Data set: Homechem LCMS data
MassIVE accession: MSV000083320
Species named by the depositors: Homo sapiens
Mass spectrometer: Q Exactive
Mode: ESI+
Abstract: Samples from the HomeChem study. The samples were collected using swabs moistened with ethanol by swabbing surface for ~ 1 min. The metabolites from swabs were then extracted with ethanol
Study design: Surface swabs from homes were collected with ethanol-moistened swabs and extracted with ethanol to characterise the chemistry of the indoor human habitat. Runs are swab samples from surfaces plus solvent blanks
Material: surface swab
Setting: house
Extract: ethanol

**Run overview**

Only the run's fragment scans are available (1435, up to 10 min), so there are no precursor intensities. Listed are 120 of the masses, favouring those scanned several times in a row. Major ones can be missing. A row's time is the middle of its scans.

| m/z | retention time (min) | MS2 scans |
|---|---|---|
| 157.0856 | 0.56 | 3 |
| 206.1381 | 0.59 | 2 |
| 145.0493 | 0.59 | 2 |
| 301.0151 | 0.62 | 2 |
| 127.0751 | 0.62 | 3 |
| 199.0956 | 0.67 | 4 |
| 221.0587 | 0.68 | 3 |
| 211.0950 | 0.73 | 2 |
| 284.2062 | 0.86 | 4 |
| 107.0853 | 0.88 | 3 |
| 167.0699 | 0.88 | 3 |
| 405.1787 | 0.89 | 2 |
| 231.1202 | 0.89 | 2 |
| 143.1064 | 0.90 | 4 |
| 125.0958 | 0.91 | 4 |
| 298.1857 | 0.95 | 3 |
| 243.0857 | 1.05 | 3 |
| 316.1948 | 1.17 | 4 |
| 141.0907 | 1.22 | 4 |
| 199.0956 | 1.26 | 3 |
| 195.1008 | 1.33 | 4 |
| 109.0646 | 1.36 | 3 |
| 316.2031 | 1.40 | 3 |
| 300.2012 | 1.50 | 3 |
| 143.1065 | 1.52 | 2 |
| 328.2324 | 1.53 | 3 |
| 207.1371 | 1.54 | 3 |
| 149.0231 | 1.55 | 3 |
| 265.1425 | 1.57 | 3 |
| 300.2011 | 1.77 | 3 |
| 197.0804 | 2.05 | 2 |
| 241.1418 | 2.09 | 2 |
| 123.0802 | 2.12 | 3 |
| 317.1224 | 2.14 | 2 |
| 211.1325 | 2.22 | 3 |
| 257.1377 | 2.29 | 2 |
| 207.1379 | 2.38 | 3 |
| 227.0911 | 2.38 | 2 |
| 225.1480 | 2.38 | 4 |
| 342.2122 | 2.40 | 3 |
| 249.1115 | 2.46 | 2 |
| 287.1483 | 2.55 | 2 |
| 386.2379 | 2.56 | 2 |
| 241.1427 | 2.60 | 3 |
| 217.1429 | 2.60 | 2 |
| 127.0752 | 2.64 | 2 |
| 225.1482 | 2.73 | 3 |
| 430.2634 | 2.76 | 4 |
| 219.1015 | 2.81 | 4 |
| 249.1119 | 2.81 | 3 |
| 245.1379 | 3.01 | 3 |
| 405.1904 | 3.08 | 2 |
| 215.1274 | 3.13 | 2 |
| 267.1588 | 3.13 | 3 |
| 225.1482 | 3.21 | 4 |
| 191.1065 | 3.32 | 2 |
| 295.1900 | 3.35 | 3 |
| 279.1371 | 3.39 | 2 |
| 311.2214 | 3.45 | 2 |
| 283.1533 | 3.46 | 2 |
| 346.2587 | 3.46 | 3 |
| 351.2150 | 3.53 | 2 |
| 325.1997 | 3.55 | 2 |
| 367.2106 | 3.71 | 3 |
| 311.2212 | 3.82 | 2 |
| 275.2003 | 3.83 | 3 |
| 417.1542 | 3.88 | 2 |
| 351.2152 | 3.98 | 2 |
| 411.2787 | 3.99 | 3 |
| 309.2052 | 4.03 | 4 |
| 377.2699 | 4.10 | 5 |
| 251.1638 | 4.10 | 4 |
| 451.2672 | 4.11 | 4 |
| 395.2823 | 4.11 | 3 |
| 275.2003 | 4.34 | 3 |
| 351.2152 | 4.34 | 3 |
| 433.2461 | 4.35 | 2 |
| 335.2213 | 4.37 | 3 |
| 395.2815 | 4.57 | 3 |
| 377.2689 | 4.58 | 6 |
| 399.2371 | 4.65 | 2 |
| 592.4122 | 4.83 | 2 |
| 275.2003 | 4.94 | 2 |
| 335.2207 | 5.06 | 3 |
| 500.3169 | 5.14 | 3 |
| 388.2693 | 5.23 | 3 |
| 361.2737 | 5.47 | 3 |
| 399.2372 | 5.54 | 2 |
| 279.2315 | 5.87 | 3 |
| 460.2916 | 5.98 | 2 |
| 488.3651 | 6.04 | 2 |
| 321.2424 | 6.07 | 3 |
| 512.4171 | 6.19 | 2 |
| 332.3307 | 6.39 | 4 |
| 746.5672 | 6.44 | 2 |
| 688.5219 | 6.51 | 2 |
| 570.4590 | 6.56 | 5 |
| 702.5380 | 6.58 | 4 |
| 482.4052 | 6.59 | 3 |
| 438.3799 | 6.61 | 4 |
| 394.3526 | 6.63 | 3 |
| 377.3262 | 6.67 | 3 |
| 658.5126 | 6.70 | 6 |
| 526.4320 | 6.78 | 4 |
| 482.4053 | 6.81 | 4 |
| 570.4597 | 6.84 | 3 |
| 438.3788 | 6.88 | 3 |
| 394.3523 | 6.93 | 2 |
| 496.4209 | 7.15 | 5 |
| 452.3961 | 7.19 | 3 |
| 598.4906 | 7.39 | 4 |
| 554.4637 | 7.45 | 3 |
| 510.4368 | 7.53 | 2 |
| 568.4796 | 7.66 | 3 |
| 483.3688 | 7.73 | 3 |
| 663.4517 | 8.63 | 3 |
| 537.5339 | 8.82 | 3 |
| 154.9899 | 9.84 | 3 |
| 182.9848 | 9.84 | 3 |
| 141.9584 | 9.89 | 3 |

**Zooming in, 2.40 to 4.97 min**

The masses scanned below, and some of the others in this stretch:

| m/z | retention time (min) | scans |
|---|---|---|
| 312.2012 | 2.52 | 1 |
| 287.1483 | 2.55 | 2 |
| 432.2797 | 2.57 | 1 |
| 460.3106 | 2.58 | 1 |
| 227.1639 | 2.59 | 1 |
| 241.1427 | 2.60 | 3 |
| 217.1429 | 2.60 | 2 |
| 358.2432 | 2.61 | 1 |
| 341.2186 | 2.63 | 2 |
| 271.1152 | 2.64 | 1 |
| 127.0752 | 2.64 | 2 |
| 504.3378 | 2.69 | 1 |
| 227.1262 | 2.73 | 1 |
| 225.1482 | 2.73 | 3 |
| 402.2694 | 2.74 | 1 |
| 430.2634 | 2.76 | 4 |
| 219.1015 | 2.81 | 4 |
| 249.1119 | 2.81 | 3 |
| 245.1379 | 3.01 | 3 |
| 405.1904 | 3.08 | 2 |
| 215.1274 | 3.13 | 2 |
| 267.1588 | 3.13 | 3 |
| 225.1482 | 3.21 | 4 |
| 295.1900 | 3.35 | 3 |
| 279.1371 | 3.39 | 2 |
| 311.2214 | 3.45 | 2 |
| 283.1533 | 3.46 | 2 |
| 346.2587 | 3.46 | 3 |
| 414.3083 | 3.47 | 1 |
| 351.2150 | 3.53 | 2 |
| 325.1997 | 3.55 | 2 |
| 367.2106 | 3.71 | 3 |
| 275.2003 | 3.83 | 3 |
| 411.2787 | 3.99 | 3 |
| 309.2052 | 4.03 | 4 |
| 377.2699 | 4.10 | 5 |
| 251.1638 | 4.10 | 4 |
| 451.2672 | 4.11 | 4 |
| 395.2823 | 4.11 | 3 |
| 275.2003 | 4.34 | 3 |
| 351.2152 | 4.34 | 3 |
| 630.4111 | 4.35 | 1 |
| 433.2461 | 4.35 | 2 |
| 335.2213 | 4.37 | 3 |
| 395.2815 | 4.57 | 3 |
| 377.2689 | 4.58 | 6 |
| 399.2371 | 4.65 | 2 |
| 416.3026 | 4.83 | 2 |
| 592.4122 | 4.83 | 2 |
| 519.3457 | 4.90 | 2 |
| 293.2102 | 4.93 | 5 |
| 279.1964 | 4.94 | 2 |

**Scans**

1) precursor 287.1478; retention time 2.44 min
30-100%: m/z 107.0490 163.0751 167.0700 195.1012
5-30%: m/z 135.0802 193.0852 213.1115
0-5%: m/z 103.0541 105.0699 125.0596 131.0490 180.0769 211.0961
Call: Fragments: 213.1115 C11H17O4+, 195.1012 C11H15O3+, 167.0700 C9H11O3+, 107.0490 C7H7O+. [M+H]+ of C14H22O6; best candidate, uncertain: COc1cc(CCCO)cc(OC)c1OC(CO)CO.
Candidates for C14H22O6 [M+H]+, with the chance of each:
- COc1cc(CCCO)cc(OC)c1OC(CO)CO: 68%
- something else: 32%

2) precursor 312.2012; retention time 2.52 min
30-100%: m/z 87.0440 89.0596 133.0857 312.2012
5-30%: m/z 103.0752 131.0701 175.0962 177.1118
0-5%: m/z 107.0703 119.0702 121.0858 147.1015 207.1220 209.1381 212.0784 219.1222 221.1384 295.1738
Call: Assigned product ions: 133.0857 C6H13O3+, 131.0701 C6H11O3+, 89.0596 C4H9O2+, 87.0440 C4H7O2+. C13H30NO7+; most likely C13H26O7 as [M+NH4]+. No structure assigned.
Candidates for C13H26O7 [M+NH4]+, with the chance of each:
- COCCOCCOCCOCCOCCC(=O)OC: 29%
- OCCOCCOCCOCCOCCOCC1CO1: 4%
- COCCOCCOCCOCCOCCOCC=O: 4%
- something else: 63%

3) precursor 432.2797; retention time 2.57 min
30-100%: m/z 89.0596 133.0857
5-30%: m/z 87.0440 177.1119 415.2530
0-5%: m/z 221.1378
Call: Peaks explained: 133.0857 C6H13O3+, 89.0596 C4H9O2+. [M+NH4]+ of C18H38O10, probably Nonaethylene glycol, OCCOCCOCCOCCOCCOCCOCCOCCOCCO.
Candidates for C18H38O10 [M+NH4]+, with the chance of each:
- Nonaethylene glycol, OCCOCCOCCOCCOCCOCCOCCOCCOCCO: 88%
- something else: 12%

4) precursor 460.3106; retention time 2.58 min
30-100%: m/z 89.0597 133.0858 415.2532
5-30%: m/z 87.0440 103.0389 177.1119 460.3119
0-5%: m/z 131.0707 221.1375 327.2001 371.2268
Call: [M+NH4]+ of C20H42O10; best candidate, uncertain: PEG-10EO, CCOCCOCCOCCOCCOCCOCCOCCOCCOCCO.
Candidates for C20H42O10 [M+NH4]+, with the chance of each:
- PEG-10EO, CCOCCOCCOCCOCCOCCOCCOCCOCCOCCO: 55%
- something else: 45%

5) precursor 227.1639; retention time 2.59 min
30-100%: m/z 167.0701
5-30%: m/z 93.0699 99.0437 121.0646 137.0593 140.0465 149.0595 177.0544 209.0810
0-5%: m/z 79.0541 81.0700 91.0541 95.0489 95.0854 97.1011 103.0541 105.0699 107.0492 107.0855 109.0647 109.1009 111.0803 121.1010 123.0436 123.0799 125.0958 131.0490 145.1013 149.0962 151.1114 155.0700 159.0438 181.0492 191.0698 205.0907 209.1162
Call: The ion is C13H23O3+. A better scan would help confirm this. Much of the strong signal is not assigned to this ion.

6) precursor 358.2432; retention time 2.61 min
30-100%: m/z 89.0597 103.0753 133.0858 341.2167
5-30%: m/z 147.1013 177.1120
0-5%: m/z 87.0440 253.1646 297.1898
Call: Assigned ions: 341.2167 C15H33O8+, 133.0858 C6H13O3+, 103.0753 C5H11O2+, 89.0597 C4H9O2+. [M+NH4]+ of C15H32O8, probably COCCOCCOCCOCCOCCOCCOCCO.
Candidates for C15H32O8 [M+NH4]+, with the chance of each:
- COCCOCCOCCOCCOCCOCCOCCO: 76%
- something else: 24%

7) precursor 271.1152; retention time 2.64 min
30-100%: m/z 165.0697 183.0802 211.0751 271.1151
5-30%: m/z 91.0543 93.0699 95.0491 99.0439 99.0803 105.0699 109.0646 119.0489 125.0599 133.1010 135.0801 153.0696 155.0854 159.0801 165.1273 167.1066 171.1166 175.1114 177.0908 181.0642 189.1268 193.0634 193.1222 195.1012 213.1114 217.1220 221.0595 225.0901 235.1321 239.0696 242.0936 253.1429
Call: Ion formula probably C11H20NaO6+. This ion alone may not settle the call. Much of the strong signal is not assigned to this ion.

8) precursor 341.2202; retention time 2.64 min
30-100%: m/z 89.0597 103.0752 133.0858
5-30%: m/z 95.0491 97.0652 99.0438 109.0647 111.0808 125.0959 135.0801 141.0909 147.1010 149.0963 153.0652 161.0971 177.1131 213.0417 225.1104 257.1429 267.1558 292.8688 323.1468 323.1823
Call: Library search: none. Formula: undetermined. Low-mass fragments fit 133.0858 C6H13O3+, 109.0647 C7H9O+, 103.0752 C5H11O2+, 99.0438 C5H7O2+, 89.0597 C4H9O2+.

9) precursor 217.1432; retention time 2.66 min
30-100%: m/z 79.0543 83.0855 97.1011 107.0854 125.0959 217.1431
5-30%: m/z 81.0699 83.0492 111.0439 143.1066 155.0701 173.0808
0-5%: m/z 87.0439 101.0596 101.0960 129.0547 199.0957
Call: Fragments: 155.0701 C8H11O3+, 125.0959 C8H13O+, 107.0854 C8H11+, 97.1011 C7H13+, 83.0855 C6H11+, 79.0543 C6H7+. Tentatively the lipid MG 8:0;O (C11H22O5, [M+H-H2O]+).

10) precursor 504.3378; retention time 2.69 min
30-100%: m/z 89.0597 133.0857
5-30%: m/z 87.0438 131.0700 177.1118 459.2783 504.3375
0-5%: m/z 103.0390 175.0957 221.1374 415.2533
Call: Fragments: 459.2783 C20H43O11+, 177.1118 C8H17O4+, 133.0857 C6H13O3+, 89.0597 C4H9O2+. [M+NH4]+ of C22H46O11; best candidate, uncertain: CCOCCOCCOCCOCCOCCOCCOCCOCCOCCOCCO.
Candidates for C22H46O11 [M+NH4]+, with the chance of each:
- CCOCCOCCOCCOCCOCCOCCOCCOCCOCCOCCO: 64%
- OCCOCCOCCOCCOCCCCOCCOCCOCCOCCOCCO: 3%
- something else: 33%

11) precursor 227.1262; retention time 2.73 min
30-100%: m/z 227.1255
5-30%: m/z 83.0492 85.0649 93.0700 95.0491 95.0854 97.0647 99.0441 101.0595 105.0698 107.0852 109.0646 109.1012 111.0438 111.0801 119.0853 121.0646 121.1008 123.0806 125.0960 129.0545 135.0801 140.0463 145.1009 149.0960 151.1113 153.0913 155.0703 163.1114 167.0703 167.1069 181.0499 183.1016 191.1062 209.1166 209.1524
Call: Ion formula probably C10H20NaO4+. The call may need more than this one scan.

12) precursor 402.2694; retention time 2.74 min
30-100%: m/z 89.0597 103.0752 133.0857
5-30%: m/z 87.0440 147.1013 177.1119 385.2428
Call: Fragment formulas: 103.0752 C5H11O2+, 89.0597 C4H9O2+. [M+NH4]+ of C17H36O9, probably COCCOCCOCCOCCOCCOCCOCCOCCO. Class: Organooxygen compounds.
Candidates for C17H36O9 [M+NH4]+, with the chance of each:
- COCCOCCOCCOCCOCCOCCOCCOCCO: 77%
- something else: 23%

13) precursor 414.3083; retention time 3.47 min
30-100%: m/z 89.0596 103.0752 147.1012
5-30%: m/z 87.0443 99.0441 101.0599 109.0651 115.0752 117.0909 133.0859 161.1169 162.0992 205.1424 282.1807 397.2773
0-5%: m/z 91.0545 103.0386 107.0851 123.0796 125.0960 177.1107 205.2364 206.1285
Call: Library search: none. Formula: undetermined. Low-mass fragments fit 147.1012 C7H15O3+, 115.0752 C6H11O2+, 103.0752 C5H11O2+, 101.0599 C5H9O2+, 89.0596 C4H9O2+.

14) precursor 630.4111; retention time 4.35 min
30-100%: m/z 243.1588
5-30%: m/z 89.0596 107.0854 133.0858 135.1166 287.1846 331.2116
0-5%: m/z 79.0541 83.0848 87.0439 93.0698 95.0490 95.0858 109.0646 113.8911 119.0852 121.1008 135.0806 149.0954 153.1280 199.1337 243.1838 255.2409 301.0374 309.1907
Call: Assigned product ions: 287.1846 C15H27O5+, 243.1588 C13H23O4+, 135.1166 C10H15+, 107.0854 C8H11+. Ion formula probably C33H61NO8P+.

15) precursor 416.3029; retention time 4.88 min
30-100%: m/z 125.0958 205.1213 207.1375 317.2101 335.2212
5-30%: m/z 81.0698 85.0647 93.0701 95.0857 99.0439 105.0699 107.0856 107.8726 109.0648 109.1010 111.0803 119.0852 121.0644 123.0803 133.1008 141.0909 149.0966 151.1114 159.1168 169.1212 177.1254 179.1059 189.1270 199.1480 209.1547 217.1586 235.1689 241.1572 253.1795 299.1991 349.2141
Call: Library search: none. Formula: undetermined. Low-mass fragments fit 151.1114 C10H15O+, 125.0958 C8H13O+, 99.0439 C5H7O2+, 95.0857 C7H11+, 85.0647 C5H9O+.

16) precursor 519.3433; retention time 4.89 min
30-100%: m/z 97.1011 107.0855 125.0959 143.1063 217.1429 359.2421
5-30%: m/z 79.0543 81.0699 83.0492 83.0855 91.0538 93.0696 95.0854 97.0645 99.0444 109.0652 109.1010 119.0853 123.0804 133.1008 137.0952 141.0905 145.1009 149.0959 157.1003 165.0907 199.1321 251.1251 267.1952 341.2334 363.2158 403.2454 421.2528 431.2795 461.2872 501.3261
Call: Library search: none. Ranked ion formulas (unconfirmed): C29H47N2O6+, score 0.24. Low-mass fragments fit 143.1063 C8H15O2+, 125.0959 C8H13O+, 107.0855 C8H11+, 97.1011 C7H13+, 79.0543 C6H7+.

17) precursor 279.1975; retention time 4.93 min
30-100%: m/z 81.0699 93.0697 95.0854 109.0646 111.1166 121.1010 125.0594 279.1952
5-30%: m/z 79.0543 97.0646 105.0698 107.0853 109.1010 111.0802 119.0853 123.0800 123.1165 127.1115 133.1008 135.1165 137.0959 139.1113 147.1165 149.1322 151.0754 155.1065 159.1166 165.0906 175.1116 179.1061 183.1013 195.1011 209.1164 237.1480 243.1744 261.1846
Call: Assigned ions: 125.0594 C7H9O2+, 111.1166 C8H15+. Ion formula probably C17H27O3+.

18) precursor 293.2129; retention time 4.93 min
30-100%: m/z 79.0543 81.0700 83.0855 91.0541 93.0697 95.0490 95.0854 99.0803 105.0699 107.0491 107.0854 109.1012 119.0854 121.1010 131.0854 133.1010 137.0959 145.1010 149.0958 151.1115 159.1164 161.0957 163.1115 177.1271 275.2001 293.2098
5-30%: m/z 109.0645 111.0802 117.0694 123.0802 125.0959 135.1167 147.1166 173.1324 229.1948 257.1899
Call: Assigned product ions: 275.2001 C18H27O2+, 163.1115 C11H15O+, 151.1115 C10H15O+, 107.0491 C7H7O+. Ion formula probably C18H29O3+.

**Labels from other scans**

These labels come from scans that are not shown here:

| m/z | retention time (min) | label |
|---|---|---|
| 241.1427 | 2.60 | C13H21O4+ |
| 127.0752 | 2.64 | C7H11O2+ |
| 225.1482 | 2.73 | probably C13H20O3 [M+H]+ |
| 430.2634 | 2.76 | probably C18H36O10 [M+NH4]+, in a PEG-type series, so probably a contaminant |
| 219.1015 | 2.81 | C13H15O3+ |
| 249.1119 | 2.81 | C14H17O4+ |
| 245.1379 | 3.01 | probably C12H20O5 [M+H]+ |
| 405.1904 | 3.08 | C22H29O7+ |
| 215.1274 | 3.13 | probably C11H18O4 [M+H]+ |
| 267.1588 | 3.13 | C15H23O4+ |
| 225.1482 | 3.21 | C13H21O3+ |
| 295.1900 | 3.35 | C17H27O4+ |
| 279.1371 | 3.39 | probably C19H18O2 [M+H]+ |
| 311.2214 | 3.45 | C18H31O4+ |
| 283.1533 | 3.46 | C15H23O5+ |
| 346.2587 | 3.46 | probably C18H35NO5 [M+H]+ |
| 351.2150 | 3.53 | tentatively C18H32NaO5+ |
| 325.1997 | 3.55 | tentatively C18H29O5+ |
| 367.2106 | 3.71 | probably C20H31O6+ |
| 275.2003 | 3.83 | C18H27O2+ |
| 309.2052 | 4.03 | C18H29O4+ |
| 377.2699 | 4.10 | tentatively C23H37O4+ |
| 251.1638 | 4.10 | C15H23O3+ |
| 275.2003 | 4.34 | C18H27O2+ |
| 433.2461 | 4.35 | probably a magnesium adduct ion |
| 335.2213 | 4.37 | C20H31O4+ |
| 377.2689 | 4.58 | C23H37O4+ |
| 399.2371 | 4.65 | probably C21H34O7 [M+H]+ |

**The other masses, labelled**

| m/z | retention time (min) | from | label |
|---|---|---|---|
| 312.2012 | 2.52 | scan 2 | probably C13H26O7 [M+NH4]+ |
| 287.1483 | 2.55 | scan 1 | tentatively COc1cc(CCCO)cc(OC)c1OC(CO)CO, C14H22O6 [M+H]+ |
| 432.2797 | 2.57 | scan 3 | likely Nonaethylene glycol, C18H38O10 [M+NH4]+, usually a lab contaminant |
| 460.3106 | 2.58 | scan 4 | tentatively PEG-10EO, C20H42O10 [M+NH4]+, usually a lab contaminant |
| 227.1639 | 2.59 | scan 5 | probably C13H23O3+ (the spectrum may be mixed) |
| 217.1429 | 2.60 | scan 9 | tentatively MG 8:0;O, C11H22O5 [M+H-H2O]+ |
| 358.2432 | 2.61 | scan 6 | likely COCCOCCOCCOCCOCCOCCOCCO, C15H32O8 [M+NH4]+, usually a lab contaminant |
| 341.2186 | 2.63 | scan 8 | no label |
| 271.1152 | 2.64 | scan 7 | tentatively C11H20NaO6+ (the spectrum may be mixed) |
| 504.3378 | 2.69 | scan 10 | tentatively CCOCCOCCOCCOCCOCCOCCOCCOCCOCCOCCO, C22H46O11 [M+NH4]+, usually a lab contaminant |
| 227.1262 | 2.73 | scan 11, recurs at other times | tentatively C10H20NaO4+ (perhaps background, or a peak's tail) |
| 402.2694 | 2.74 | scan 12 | likely COCCOCCOCCOCCOCCOCCOCCOCCO, C17H36O9 [M+NH4]+, usually a lab contaminant |
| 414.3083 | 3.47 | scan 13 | no label |
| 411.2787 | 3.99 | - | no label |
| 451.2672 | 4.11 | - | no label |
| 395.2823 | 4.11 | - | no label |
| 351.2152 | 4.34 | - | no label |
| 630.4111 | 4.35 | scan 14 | tentatively C33H61NO8P+ |
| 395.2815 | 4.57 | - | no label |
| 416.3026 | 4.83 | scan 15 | no label |
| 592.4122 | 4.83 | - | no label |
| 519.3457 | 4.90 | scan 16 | no label |
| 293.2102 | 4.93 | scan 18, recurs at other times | tentatively C18H29O3+ (perhaps background, or a peak's tail) |
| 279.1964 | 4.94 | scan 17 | tentatively C17H27O3+ |